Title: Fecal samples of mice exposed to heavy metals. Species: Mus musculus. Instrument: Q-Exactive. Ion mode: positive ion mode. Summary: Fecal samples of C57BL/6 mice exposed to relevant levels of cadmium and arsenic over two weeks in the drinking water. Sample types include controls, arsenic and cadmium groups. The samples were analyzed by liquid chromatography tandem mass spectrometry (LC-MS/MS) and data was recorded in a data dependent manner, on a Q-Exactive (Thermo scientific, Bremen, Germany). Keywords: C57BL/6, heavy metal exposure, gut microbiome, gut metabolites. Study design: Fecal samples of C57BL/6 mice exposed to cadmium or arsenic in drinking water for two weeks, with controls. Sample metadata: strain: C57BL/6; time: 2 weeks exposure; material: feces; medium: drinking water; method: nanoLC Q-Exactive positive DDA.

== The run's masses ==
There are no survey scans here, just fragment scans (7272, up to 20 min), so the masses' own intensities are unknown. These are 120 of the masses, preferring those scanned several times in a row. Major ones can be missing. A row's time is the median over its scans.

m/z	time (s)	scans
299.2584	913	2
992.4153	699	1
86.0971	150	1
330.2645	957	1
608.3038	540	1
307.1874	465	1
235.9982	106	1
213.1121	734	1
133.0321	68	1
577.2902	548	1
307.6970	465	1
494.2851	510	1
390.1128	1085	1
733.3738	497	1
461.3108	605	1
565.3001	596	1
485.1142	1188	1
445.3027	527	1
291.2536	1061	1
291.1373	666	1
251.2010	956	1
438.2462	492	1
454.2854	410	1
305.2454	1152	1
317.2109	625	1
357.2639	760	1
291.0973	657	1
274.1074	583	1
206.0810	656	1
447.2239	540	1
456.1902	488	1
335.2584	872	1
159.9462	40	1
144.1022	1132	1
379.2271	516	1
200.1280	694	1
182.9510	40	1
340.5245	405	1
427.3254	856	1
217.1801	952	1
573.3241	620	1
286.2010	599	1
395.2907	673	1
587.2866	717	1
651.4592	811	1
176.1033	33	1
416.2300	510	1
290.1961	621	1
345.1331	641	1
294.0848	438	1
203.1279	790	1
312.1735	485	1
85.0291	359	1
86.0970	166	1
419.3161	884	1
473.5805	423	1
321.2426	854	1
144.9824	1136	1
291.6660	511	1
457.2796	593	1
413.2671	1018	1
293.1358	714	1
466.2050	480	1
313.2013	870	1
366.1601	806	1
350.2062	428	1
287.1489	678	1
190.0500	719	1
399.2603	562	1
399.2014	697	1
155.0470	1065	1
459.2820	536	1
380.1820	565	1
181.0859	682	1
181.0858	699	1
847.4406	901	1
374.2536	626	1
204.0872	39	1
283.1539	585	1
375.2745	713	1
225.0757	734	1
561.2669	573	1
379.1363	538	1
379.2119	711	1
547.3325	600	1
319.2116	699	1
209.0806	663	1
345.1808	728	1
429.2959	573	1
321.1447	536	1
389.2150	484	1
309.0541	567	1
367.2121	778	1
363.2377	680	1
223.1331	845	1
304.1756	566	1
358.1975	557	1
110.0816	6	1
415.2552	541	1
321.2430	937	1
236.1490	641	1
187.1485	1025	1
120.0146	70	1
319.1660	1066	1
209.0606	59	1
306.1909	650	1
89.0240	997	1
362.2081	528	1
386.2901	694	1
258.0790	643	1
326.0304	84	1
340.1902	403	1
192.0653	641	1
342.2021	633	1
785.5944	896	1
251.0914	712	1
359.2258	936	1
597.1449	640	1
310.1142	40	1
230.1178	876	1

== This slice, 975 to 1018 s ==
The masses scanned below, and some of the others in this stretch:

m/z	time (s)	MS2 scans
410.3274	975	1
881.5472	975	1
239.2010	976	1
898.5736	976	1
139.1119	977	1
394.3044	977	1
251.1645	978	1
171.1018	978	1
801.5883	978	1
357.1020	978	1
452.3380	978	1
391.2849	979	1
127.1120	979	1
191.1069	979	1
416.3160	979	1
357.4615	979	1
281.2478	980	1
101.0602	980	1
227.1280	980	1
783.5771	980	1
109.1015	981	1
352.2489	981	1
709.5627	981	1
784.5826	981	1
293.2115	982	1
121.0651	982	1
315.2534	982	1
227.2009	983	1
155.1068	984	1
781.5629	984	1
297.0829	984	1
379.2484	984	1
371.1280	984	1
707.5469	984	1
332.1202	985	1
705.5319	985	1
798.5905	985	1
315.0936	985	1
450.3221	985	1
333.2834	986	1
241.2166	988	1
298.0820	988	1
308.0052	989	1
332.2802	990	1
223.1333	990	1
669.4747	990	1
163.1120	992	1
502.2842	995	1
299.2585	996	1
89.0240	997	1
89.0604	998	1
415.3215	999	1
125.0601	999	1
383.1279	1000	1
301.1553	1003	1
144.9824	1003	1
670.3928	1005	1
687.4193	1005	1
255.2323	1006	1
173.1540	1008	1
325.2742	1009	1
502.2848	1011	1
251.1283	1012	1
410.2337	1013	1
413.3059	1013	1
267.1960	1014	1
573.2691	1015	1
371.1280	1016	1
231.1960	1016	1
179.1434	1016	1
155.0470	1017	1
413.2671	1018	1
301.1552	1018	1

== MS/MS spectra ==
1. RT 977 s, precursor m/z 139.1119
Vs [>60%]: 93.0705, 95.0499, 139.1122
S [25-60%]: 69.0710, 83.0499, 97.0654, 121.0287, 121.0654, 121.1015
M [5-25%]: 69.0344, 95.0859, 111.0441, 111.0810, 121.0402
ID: Composition C9H15O+; not identified further.
Peaks:
m/z 69.0344 C4H5O+ (C5H10 lost)
m/z 69.0710 C5H9+ (C4H6O lost)
m/z 83.0499 C5H7O+ (C4H8 lost)
m/z 93.0705 C7H9+ (C2H6O lost)
m/z 95.0499 C6H7O+ (C3H8 lost)
m/z 95.0859 C7H11+ (C2H4O lost)
m/z 97.0654 C6H9O+ (C3H6 lost)
m/z 111.0810 C7H11O+ (C2H4 lost)
m/z 121.1015 C9H13+ (H2O lost)
m/z 139.1122 C9H15O+ (precursor)

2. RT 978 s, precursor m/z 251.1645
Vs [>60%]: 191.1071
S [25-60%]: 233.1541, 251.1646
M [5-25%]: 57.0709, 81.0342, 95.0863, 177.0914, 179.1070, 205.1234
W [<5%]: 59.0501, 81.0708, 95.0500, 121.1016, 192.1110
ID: Composition C15H23O3+; not identified further.
Peaks:
m/z 57.0709 C4H9+
m/z 81.0342 C5H5O+
m/z 95.0863 C7H11+
m/z 177.0914 C11H13O2+ (C4H10O lost)
m/z 179.1070 C11H15O2+ (C4H8O lost)
m/z 191.1071 C12H15O2+ (C3H8O lost)
m/z 205.1234 C13H17O2+ (C2H6O lost)
m/z 233.1541 C15H21O2+ (H2O lost)
m/z 251.1646 C15H23O3+ (precursor)

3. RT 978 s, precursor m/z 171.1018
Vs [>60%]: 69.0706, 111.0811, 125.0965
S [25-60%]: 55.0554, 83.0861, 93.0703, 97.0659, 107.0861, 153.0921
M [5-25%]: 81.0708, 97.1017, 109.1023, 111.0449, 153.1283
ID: Ion C9H15O3+, likely [M+H]+ of C9H14O3; structure open.
Structure candidates for C9H14O3 [M+H]+, most likely first:
4-hydroxybut-2-enyl 2-methylbut-2-enoate, CC=C(C)C(=O)OCC=CCO (18%)
[(Z)-hex-2-enyl] 2-oxopropanoate, CCCC=CCOC(=O)C(C)=O (4%)
other (78%)
Peaks:
m/z 55.0554 C4H7+
m/z 69.0706 C5H9+
m/z 81.0708 C6H9+ (C3H6O3 lost)
m/z 83.0861 C6H11+ (C3H4O3 lost)
m/z 93.0703 C7H9+ (C2H6O3 lost)
m/z 97.0659 C6H9O+ (C3H6O2 lost)
m/z 97.1017 C7H13+ (C2H2O3 lost)
m/z 107.0861 C8H11+ (CH2O2 + H2O lost)
m/z 109.1023 C8H13+ (CH2O3 lost)
m/z 111.0449 C6H7O2+ (C3H8O lost)
m/z 111.0811 C7H11O+ (C2H4O2 lost)
m/z 125.0965 C8H13O+ (CH2O2 lost)
m/z 153.0921 C9H13O2+ (H2O lost)

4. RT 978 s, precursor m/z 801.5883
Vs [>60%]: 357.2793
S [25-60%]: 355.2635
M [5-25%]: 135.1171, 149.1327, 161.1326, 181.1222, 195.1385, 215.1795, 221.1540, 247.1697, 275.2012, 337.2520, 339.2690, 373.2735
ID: Best ion formula, uncertain: C48H81O9+. This ion alone may not settle the call.
Peaks:
m/z 135.1171 C10H15+
m/z 149.1327 C11H17+
m/z 161.1326 C12H17+
m/z 181.1222 C11H17O2+
m/z 195.1385 C12H19O2+
m/z 215.1795 C16H23+
m/z 221.1540 C14H21O2+
m/z 247.1697 C16H23O2+
m/z 275.2012 C18H27O2+
m/z 339.2690 C24H35O+
m/z 355.2635 C24H35O2+
m/z 357.2793 C24H37O2+
m/z 373.2735 C24H37O3+

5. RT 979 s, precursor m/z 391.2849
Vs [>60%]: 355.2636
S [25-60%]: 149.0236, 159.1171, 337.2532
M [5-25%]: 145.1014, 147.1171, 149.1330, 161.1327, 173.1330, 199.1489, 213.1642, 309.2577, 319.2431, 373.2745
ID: Composition C24H39O4+; not identified further. Likely class: Steroids and steroid derivatives. Possibly formed in the source.
Peaks:
m/z 145.1014 C11H13+
m/z 147.1171 C11H15+
m/z 149.0236 C8H5O3+
m/z 149.1330 C11H17+
m/z 159.1171 C12H15+
m/z 161.1327 C12H17+
m/z 173.1330 C13H17+
m/z 199.1489 C15H19+
m/z 213.1642 C16H21+
m/z 309.2577 C23H33+
m/z 319.2431 C24H31+
m/z 337.2532 C24H33O+ (3 H2O lost)
m/z 355.2636 C24H35O2+ (2 H2O lost)
m/z 373.2745 C24H37O3+ (H2O lost)

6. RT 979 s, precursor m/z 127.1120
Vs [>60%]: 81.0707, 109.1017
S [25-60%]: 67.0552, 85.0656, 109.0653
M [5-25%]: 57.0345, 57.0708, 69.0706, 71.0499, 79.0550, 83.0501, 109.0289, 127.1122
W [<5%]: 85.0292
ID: Ion C8H15O+, likely [M+H]+ of C8H14O; structure open.
Peaks:
m/z 57.0345 C3H5O+ (C5H10 lost)
m/z 57.0708 C4H9+ (C4H6O lost)
m/z 67.0552 C5H7+ (C3H8O lost)
m/z 69.0706 C5H9+ (C3H6O lost)
m/z 71.0499 C4H7O+ (C4H8 lost)
m/z 79.0550 C6H7+
m/z 81.0707 C6H9+ (C2H6O lost)
m/z 83.0501 C5H7O+ (C3H8 lost)
m/z 85.0656 C5H9O+ (C3H6 lost)
m/z 109.1017 C8H13+ (H2O lost)
m/z 127.1122 C8H15O+ (precursor)

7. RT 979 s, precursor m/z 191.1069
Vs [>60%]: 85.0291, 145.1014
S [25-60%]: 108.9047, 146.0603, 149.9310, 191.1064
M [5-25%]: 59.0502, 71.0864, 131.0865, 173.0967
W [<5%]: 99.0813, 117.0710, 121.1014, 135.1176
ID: Composition C12H15O2+; not identified further.
Peaks:
m/z 59.0502 C3H7O+
m/z 71.0864 C5H11+
m/z 85.0291 C4H5O2+
m/z 117.0710 C9H9+ (C3H6O2 lost)
m/z 131.0865 C10H11+ (C2H4O2 lost)
m/z 135.1176 C10H15+ (C2O2 lost)
m/z 145.1014 C11H13+ (CH2O2 lost)
m/z 173.0967 C12H13O+ (H2O lost)
m/z 191.1064 C12H15O2+ (precursor)

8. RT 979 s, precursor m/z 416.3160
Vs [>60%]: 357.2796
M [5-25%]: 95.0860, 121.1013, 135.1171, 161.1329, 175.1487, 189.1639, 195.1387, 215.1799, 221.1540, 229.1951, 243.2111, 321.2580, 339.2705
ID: Composition C26H42NO3+; not identified further. Likely class: Steroids and steroid derivatives.
Peaks:
m/z 95.0860 C7H11+
m/z 121.1013 C9H13+
m/z 135.1171 C10H15+
m/z 161.1329 C12H17+
m/z 175.1487 C13H19+
m/z 189.1639 C14H21+
m/z 195.1387 C12H19O2+
m/z 215.1799 C16H23+
m/z 221.1540 C14H21O2+
m/z 229.1951 C17H25+
m/z 243.2111 C18H27+
m/z 321.2580 C24H33+
m/z 339.2705 C24H35O+ (C2H7NO2 lost)
m/z 357.2796 C24H37O2+ (C2H5NO lost)

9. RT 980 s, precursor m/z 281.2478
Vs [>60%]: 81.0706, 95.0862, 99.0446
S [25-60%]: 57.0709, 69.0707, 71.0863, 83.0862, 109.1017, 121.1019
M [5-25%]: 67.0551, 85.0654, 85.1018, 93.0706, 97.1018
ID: Composition C18H33O2+; not identified further.
Peaks:
m/z 57.0709 C4H9+
m/z 67.0551 C5H7+
m/z 69.0707 C5H9+
m/z 71.0863 C5H11+
m/z 81.0706 C6H9+
m/z 83.0862 C6H11+
m/z 85.0654 C5H9O+
m/z 85.1018 C6H13+
m/z 93.0706 C7H9+
m/z 95.0862 C7H11+
m/z 97.1018 C7H13+
m/z 99.0446 C5H7O2+
m/z 109.1017 C8H13+
m/z 121.1019 C9H13+

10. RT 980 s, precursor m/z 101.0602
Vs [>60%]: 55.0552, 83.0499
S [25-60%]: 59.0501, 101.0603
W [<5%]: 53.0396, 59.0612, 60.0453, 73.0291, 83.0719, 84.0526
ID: Ion C5H9O2+, likely [M+H]+ of C5H8O2; structure open. Likely class: Lactones.
Structure candidates for C5H8O2 [M+H]+, most likely first:
Gamma-Valerolactone, CC1CCC(=O)O1 (27%)
4-ethyloxetan-2-one, CCC1CC(=O)O1 (4%)
5-valerolactone, O=C1CCCCO1 (4%)
pent-2-enoic acid, CCC=CC(=O)O (4%)
other (61%)
Peaks:
m/z 55.0552 C4H7+ (CH2O2 lost)
m/z 59.0501 C3H7O+ (C2H2O lost)
m/z 83.0499 C5H7O+ (H2O lost)
m/z 101.0603 C5H9O2+ (precursor)

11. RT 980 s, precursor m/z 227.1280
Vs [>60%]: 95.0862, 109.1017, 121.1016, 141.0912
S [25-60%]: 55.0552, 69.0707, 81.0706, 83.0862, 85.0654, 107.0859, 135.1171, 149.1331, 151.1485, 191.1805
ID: Ion C12H19O4+, likely [M+H]+ of C12H18O4; structure open.
Peaks:
m/z 55.0552 C4H7+
m/z 69.0707 C5H9+
m/z 81.0706 C6H9+
m/z 83.0862 C6H11+
m/z 85.0654 C5H9O+
m/z 95.0862 C7H11+
m/z 107.0859 C8H11+
m/z 109.1017 C8H13+
m/z 121.1016 C9H13+
m/z 135.1171 C10H15+ (C2H4O4 lost)
m/z 141.0912 C8H13O2+ (C4H6O2 lost)
m/z 149.1331 C11H17+ (CH2O4 lost)

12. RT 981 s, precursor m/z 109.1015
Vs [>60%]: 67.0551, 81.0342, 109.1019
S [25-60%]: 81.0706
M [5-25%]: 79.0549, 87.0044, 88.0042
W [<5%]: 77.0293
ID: Composition C8H13+; not identified further.
Peaks:
m/z 67.0551 C5H7+ (C3H6 lost)
m/z 79.0549 C6H7+ (C2H6 lost)
m/z 81.0706 C6H9+ (C2H4 lost)
m/z 109.1019 C8H13+ (precursor)

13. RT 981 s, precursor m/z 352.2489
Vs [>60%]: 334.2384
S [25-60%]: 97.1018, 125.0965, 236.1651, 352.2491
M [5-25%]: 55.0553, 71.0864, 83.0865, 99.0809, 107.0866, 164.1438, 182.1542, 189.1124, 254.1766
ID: Composition C20H34NO4+; not identified further.
Peaks:
m/z 55.0553 C4H7+
m/z 71.0864 C5H11+
m/z 83.0865 C6H11+
m/z 97.1018 C7H13+
m/z 99.0809 C6H11O+
m/z 107.0866 C8H11+
m/z 125.0965 C8H13O+
m/z 164.1438 C11H18N+
m/z 182.1542 C11H20NO+
m/z 189.1124 C9H17O4+
m/z 236.1651 C14H22NO2+
m/z 254.1766 C14H24NO3+ (C6H10O lost)
m/z 334.2384 C20H32NO3+ (H2O lost)
m/z 352.2491 C20H34NO4+ (precursor)

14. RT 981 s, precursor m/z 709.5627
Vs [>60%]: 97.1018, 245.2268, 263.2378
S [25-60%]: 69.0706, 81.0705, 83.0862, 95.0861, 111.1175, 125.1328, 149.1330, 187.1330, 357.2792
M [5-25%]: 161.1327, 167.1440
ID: Formula candidates: C42H77O8+, score 0.82. If right, neutral C42H76O8, [M+H]+. Under C42H77O8+: fragments: 357.2792 C24H37O2+, 263.2378 C18H31O+, 245.2268 C18H29+, 187.1330 C10H19O3+, 167.1440 C11H19O+, 161.1327 C12H17+, 149.1330 C11H17+, 125.1328 C9H17+, 111.1175 C8H15+, 97.1018 C7H13+, 95.0861 C7H11+, 83.0862 C6H11+, 81.0705 C6H9+, 69.0706 C5H9+.

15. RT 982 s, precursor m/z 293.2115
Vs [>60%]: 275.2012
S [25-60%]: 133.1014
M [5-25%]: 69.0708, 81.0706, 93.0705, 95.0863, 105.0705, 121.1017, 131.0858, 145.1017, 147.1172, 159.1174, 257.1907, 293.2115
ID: Ion C18H29O3+, likely [M+H]+ of C18H28O3; structure open.
Structure candidates for C18H28O3 [M+H]+, most likely first:
10-OPDA, CCC=CCC1C=CC(=O)C1CCCCCCCC(=O)O (7%)
8-[3-oxo-2-[(E)-pent-2-enyl]cyclopenten-1-yl]octanoic acid, CCC=CCC1=C(CCCCCCCC(=O)O)CCC1=O (7%)
other (86%)
Peaks:
m/z 69.0708 C5H9+
m/z 81.0706 C6H9+
m/z 93.0705 C7H9+
m/z 95.0863 C7H11+
m/z 105.0705 C8H9+
m/z 121.1017 C9H13+
m/z 131.0858 C10H11+
m/z 133.1014 C10H13+
m/z 145.1017 C11H13+
m/z 147.1172 C11H15+
m/z 159.1174 C12H15+
m/z 257.1907 C18H25O+ (2 H2O lost)
m/z 275.2012 C18H27O2+ (H2O lost)
m/z 293.2115 C18H29O3+ (precursor)

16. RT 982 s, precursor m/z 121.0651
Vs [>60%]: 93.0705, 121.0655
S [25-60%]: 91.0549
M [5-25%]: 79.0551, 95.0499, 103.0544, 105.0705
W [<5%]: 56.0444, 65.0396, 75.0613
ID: Composition C8H9O+; not identified further. Likely class: Benzene and substituted derivatives.
Peaks:
m/z 65.0396 C5H5+ (C3H4O lost)
m/z 79.0551 C6H7+ (C2H2O lost)
m/z 91.0549 C7H7+ (CH2O lost)
m/z 93.0705 C7H9+ (CO lost)
m/z 95.0499 C6H7O+ (C2H2 lost)
m/z 103.0544 C8H7+ (H2O lost)
m/z 121.0655 C8H9O+ (precursor)

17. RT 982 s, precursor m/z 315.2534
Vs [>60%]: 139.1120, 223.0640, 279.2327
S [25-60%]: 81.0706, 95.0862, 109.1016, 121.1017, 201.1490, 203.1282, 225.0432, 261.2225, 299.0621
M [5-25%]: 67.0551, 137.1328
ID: Ion C18H35O4+, likely [M+H]+ of C18H34O4; structure open.
Peaks:
m/z 67.0551 C5H7+
m/z 81.0706 C6H9+
m/z 95.0862 C7H11+
m/z 109.1016 C8H13+
m/z 121.1017 C9H13+
m/z 137.1328 C10H17+
m/z 139.1120 C9H15O+
m/z 201.1490 C11H21O3+
m/z 203.1282 C10H19O4+
m/z 261.2225 C18H29O+ (3 H2O lost)
m/z 279.2327 C18H31O2+ (2 H2O lost)

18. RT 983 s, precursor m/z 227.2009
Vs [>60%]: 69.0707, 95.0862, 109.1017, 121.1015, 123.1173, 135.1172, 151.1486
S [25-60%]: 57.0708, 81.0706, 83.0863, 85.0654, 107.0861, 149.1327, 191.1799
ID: Ion C14H27O2+, likely [M+H]+ of C14H26O2; structure open.
Peaks:
m/z 57.0708 C4H9+
m/z 69.0707 C5H9+
m/z 81.0706 C6H9+
m/z 83.0863 C6H11+
m/z 85.0654 C5H9O+
m/z 95.0862 C7H11+
m/z 107.0861 C8H11+
m/z 109.1017 C8H13+
m/z 121.1015 C9H13+
m/z 123.1173 C9H15+
m/z 149.1327 C11H17+
m/z 151.1486 C11H19+ (C3H8O2 lost)
m/z 191.1799 C14H23+ (2 H2O lost)

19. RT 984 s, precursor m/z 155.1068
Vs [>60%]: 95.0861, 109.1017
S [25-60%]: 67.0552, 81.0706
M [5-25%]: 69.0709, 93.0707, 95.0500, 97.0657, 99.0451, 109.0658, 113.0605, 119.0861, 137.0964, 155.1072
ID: Composition C9H15O2+; not identified further.
Peaks:
m/z 67.0552 C5H7+ (C4H8O2 lost)
m/z 69.0709 C5H9+ (C4H6O2 lost)
m/z 81.0706 C6H9+ (C3H6O2 lost)
m/z 93.0707 C7H9+ (C2H6O2 lost)
m/z 95.0500 C6H7O+ (C3H8O lost)
m/z 95.0861 C7H11+ (C2H4O2 lost)
m/z 97.0657 C6H9O+ (C3H6O lost)
m/z 99.0451 C5H7O2+ (C4H8 lost)
m/z 109.0658 C7H9O+ (C2H6O lost)
m/z 109.1017 C8H13+ (CH2O2 lost)
m/z 113.0605 C6H9O2+ (C3H6 lost)
m/z 119.0861 C9H11+ (2 H2O lost)
m/z 137.0964 C9H13O+ (H2O lost)
m/z 155.1072 C9H15O2+ (precursor)

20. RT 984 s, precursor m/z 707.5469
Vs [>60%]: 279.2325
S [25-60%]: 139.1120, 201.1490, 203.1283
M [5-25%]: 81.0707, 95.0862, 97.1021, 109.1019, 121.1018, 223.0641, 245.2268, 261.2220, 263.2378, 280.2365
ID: Formula candidates: C42H75O8+, score 0.86. If right, neutral C42H74O8, [M+H]+. Under C42H75O8+: peaks explained: 279.2325 C18H31O2+, 263.2378 C18H31O+, 261.2220 C18H29O+, 245.2268 C18H29+, 203.1283 C10H19O4+, 201.1490 C11H21O3+, 139.1120 C9H15O+, 121.1018 C9H13+, 109.1019 C8H13+, 97.1021 C7H13+, 95.0862 C7H11+, 81.0707 C6H9+.

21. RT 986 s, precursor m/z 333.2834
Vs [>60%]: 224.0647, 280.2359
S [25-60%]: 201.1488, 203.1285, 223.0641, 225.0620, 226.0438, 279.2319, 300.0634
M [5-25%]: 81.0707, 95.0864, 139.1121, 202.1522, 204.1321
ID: Best ion formula, uncertain: C18H38NO4+. The selected precursor is its M+1 isotope peak.

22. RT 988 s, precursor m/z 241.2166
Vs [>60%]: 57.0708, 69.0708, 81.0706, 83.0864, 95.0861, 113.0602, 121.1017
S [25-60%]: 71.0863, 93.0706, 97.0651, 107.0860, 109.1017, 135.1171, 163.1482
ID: Composition C15H29O2+; not identified further.
Peaks:
m/z 57.0708 C4H9+
m/z 69.0708 C5H9+
m/z 71.0863 C5H11+
m/z 81.0706 C6H9+
m/z 83.0864 C6H11+
m/z 93.0706 C7H9+
m/z 95.0861 C7H11+
m/z 97.0651 C6H9O+
m/z 107.0860 C8H11+
m/z 109.1017 C8H13+
m/z 113.0602 C6H9O2+
m/z 121.1017 C9H13+
m/z 163.1482 C12H19+

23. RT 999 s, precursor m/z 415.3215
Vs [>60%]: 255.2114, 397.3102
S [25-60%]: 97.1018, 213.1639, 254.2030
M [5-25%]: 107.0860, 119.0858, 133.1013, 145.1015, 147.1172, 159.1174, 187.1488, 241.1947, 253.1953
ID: Composition C27H43O3+; not identified further. Likely class: Steroids and steroid derivatives.
Peaks:
m/z 97.1018 C7H13+
m/z 107.0860 C8H11+
m/z 119.0858 C9H11+
m/z 133.1013 C10H13+
m/z 145.1015 C11H13+
m/z 147.1172 C11H15+
m/z 159.1174 C12H15+
m/z 187.1488 C14H19+
m/z 213.1639 C16H21+
m/z 253.1953 C19H25+
m/z 254.2030 C19H26+•
m/z 255.2114 C19H27+
m/z 397.3102 C27H41O2+ (H2O lost)

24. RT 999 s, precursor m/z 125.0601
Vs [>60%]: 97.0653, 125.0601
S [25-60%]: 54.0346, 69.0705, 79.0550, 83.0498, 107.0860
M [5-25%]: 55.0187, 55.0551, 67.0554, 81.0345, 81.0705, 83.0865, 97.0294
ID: Composition C7H9O2+; not identified further.
Peaks:
m/z 55.0187 C3H3O+ (C4H6O lost)
m/z 55.0551 C4H7+ (C3H2O2 lost)
m/z 67.0554 C5H7+ (C2H2O2 lost)
m/z 69.0705 C5H9+ (C2O2 lost)
m/z 79.0550 C6H7+ (CH2O2 lost)
m/z 81.0345 C5H5O+ (C2H4O lost)
m/z 81.0705 C6H9+ (CO2 lost)
m/z 83.0498 C5H7O+ (C2H2O lost)
m/z 97.0294 C5H5O2+ (C2H4 lost)
m/z 97.0653 C6H9O+ (CO lost)
m/z 125.0601 C7H9O2+ (precursor)

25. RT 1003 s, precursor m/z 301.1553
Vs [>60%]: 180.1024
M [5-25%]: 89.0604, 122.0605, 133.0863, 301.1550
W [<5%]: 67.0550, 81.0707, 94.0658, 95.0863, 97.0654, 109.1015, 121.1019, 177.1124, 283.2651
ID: Ion C17H21N2O3+, likely [M+H]+ of C17H20N2O3; structure open.
Peaks:
m/z 109.1015 C8H13+
m/z 122.0605 C7H8NO+
m/z 180.1024 C10H14NO2+
m/z 301.1550 C17H21N2O3+ (precursor)

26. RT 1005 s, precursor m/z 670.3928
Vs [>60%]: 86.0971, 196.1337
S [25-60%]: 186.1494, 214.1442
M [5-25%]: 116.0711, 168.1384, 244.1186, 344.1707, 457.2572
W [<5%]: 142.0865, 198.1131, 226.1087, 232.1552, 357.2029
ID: Ion C33H56N3O11+, likely [M+H]+ of C33H55N3O11; structure open. Likely class: Peptidomimetics.
Structure candidates for C33H55N3O11 [M+H]+, most likely first:
CC(C)C1OC(=O)C(C(C)C)N(C)C(=O)C(C(C)C)OC(=O)C(C(C)C(=O)O)N(C)C(=O)C(C(C)C)OC(=O)C(C(C)C)N(C)C1=O (in silico) (18%)
other (82%)
Peaks:
m/z 86.0971 C5H12N+
m/z 116.0711 C5H10NO2+
m/z 142.0865 C7H12NO2+
m/z 168.1384 C10H18NO+
m/z 186.1494 C10H20NO2+
m/z 196.1337 C11H18NO2+
m/z 214.1442 C11H20NO3+
m/z 232.1552 C11H22NO4+
m/z 244.1186 C11H18NO5+
m/z 344.1707 C16H26NO7+
m/z 457.2572 C22H37N2O8+

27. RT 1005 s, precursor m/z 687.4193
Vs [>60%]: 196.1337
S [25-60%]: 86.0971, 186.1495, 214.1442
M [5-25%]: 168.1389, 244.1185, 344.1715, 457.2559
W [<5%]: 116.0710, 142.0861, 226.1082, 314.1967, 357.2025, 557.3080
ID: Appears at about the same time as scan 26, and the two masses fit one molecule, C33H55N3O11, as [M+H]+ there and [M+NH4]+ here. So this ion is probably C33H59N4O11+.
Structure candidates for C33H55N3O11 [M+NH4]+, most likely first:
CC(C)C1OC(=O)C(C(C)C)N(C)C(=O)C(C(C)C)OC(=O)C(C(C)C(=O)O)N(C)C(=O)C(C(C)C)OC(=O)C(C(C)C)N(C)C1=O (in silico) (20%)
CC(C)C1OC(=O)C(C(C)C)N(C)C(=O)C(C(C)C)OC(=O)C(C(C)C)N(C)C(=O)C(C(C)C(=O)O)OC(=O)C(C(C)C)N(C)C1=O (in silico) (3%)
other (77%)
Peaks:
m/z 86.0971 C5H12N+
m/z 168.1389 C10H18NO+
m/z 186.1495 C10H20NO2+
m/z 196.1337 C11H18NO2+
m/z 214.1442 C11H20NO3+
m/z 244.1185 C11H18NO5+
m/z 344.1715 C16H26NO7+
m/z 457.2559 C22H37N2O8+

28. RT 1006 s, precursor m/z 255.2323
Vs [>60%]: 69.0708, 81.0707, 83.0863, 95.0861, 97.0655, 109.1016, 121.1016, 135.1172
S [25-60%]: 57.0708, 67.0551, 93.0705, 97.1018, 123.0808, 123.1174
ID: Composition C16H31O2+; not identified further.
Peaks:
m/z 57.0708 C4H9+
m/z 67.0551 C5H7+
m/z 69.0708 C5H9+
m/z 81.0707 C6H9+
m/z 83.0863 C6H11+
m/z 93.0705 C7H9+
m/z 95.0861 C7H11+
m/z 97.0655 C6H9O+
m/z 97.1018 C7H13+
m/z 109.1016 C8H13+
m/z 121.1016 C9H13+
m/z 123.0808 C8H11O+
m/z 123.1174 C9H15+
m/z 135.1172 C10H15+

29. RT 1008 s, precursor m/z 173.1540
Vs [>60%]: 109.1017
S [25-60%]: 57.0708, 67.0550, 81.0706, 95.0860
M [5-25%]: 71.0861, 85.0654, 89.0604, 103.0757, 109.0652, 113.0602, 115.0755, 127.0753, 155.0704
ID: Ion C10H21O2+, likely [M+H]+ of C10H20O2; structure open.
Peaks:
m/z 57.0708 C4H9+
m/z 67.0550 C5H7+
m/z 71.0861 C5H11+
m/z 81.0706 C6H9+
m/z 85.0654 C5H9O+ (C5H12O lost)
m/z 95.0860 C7H11+
m/z 103.0757 C5H11O2+ (C5H10 lost)
m/z 109.1017 C8H13+
m/z 115.0755 C6H11O2+ (C4H10 lost)

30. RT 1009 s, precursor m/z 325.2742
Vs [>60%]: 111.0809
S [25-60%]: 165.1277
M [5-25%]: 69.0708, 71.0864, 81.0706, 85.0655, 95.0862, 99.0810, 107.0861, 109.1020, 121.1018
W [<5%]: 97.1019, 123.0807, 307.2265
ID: Ion C20H37O3+, likely [M+H]+ of C20H36O3; structure open.
Peaks:
m/z 69.0708 C5H9+
m/z 71.0864 C5H11+
m/z 81.0706 C6H9+
m/z 85.0655 C5H9O+
m/z 95.0862 C7H11+
m/z 97.1019 C7H13+
m/z 99.0810 C6H11O+
m/z 107.0861 C8H11+
m/z 109.1020 C8H13+
m/z 111.0809 C7H11O+
m/z 121.1018 C9H13+
m/z 123.0807 C8H11O+
m/z 165.1277 C11H17O+

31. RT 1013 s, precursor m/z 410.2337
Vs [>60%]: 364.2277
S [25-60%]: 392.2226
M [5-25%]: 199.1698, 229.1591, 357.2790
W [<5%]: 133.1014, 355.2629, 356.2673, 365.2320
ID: Ion C25H32NO4+, likely [M+H]+ of C25H31NO4; structure open.
Peaks:
m/z 199.1698 C12H23O2+
m/z 229.1591 C16H21O+
m/z 364.2277 C24H30NO2+ (CH2O2 lost)
m/z 392.2226 C25H30NO3+ (H2O lost)

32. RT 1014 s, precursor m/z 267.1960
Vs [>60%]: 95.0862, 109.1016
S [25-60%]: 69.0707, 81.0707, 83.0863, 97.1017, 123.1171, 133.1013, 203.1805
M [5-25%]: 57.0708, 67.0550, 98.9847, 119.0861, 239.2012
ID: Composition C16H27O3+; not identified further.
Peaks:
m/z 57.0708 C4H9+
m/z 67.0550 C5H7+
m/z 69.0707 C5H9+
m/z 81.0707 C6H9+
m/z 83.0863 C6H11+
m/z 95.0862 C7H11+
m/z 97.1017 C7H13+
m/z 109.1016 C8H13+
m/z 119.0861 C9H11+
m/z 123.1171 C9H15+
m/z 133.1013 C10H13+
m/z 203.1805 C15H23+ (CH2O2 + H2O lost)
m/z 239.2012 C15H27O2+ (CO lost)

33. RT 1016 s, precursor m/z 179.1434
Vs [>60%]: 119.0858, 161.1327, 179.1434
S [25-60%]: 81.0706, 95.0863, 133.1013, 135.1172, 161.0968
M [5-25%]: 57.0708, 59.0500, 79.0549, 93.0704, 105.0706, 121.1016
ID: Composition C12H19O+; not identified further.
Peaks:
m/z 57.0708 C4H9+
m/z 59.0500 C3H7O+
m/z 79.0549 C6H7+
m/z 81.0706 C6H9+ (C6H10O lost)
m/z 93.0704 C7H9+ (C5H10O lost)
m/z 95.0863 C7H11+ (C5H8O lost)
m/z 105.0706 C8H9+ (C4H10O lost)
m/z 119.0858 C9H11+ (C3H8O lost)
m/z 121.1016 C9H13+ (C3H6O lost)
m/z 133.1013 C10H13+ (C2H6O lost)
m/z 135.1172 C10H15+ (C2H4O lost)
m/z 161.1327 C12H17+ (H2O lost)
m/z 179.1434 C12H19O+ (precursor)

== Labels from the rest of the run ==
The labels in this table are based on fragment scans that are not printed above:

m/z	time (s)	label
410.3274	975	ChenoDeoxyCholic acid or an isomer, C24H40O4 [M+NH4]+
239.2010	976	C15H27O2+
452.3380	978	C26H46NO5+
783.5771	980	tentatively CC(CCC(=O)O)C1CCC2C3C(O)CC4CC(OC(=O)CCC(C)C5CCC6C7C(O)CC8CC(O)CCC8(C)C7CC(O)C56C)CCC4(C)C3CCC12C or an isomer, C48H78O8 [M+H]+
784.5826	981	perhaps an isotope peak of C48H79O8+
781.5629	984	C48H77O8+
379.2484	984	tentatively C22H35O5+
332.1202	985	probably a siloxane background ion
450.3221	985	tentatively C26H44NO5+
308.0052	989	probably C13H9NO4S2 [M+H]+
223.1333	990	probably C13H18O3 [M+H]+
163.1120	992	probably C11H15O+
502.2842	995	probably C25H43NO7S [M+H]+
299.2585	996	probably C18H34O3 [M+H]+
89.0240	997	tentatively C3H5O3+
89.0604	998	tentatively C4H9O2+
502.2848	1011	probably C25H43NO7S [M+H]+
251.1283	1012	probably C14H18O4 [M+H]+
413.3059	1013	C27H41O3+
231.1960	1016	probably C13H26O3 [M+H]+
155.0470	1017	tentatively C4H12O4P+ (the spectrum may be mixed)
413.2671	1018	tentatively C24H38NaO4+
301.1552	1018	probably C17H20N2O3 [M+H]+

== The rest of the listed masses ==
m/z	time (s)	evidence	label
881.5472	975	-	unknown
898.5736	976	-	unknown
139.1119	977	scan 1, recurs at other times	C9H15O+ (perhaps background, or a peak's tail)
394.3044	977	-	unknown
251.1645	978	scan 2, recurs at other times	C15H23O3+ (perhaps background, or a peak's tail)
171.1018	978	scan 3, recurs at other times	probably C9H14O3 [M+H]+ (perhaps background, or a peak's tail)
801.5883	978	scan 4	tentatively C48H81O9+
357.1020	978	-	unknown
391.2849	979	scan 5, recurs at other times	C24H39O4+ (perhaps background, or a peak's tail)
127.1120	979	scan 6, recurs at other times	probably C8H14O [M+H]+ (perhaps background, or a peak's tail)
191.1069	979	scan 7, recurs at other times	C12H15O2+ (perhaps background, or a peak's tail)
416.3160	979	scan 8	C26H42NO3+
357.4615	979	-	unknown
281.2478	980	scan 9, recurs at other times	C18H33O2+ (perhaps background, or a peak's tail)
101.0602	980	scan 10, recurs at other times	probably C5H8O2 [M+H]+ (perhaps background, or a peak's tail)
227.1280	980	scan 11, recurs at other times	probably C12H18O4 [M+H]+ (perhaps background, or a peak's tail)
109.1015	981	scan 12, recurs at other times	C8H13+ (perhaps background, or a peak's tail)
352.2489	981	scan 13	C20H34NO4+
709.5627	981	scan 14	unknown
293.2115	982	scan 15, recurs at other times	probably C18H28O3 [M+H]+ (perhaps background, or a peak's tail)
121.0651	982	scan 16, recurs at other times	C8H9O+ (perhaps background, or a peak's tail)
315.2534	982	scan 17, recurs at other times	probably C18H34O4 [M+H]+ (perhaps background, or a peak's tail)
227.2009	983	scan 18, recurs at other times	probably C14H26O2 [M+H]+ (perhaps background, or a peak's tail)
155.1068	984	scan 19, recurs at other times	C9H15O2+ (perhaps background, or a peak's tail)
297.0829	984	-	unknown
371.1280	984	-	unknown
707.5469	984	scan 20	unknown
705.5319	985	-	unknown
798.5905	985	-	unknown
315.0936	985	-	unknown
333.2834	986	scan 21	perhaps an isotope peak of C18H38NO4+
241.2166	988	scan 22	C15H29O2+
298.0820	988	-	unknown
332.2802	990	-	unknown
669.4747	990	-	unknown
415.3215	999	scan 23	C27H43O3+
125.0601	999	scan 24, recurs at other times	C7H9O2+ (perhaps background, or a peak's tail)
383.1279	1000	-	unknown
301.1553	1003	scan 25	probably C17H20N2O3 [M+H]+
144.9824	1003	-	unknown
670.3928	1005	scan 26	probably C33H55N3O11 [M+H]+
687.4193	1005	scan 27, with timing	probably [M+NH4]+ of the molecule that gives 670.3928 (C33H55N3O11)
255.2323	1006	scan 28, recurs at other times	C16H31O2+ (perhaps background, or a peak's tail)
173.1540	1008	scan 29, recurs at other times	probably C10H20O2 [M+H]+ (perhaps background, or a peak's tail)
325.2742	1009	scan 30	probably C20H36O3 [M+H]+
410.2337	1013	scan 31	probably C25H31NO4 [M+H]+
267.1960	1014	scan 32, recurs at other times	C16H27O3+ (perhaps background, or a peak's tail)
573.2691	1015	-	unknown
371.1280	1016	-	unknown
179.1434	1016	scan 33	C12H19O+

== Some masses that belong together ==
- At 1005 s, 2 masses probably come from one molecule, C33H55N3O11: 670.3928 [M+H]+ and 687.4193 [M+NH4]+.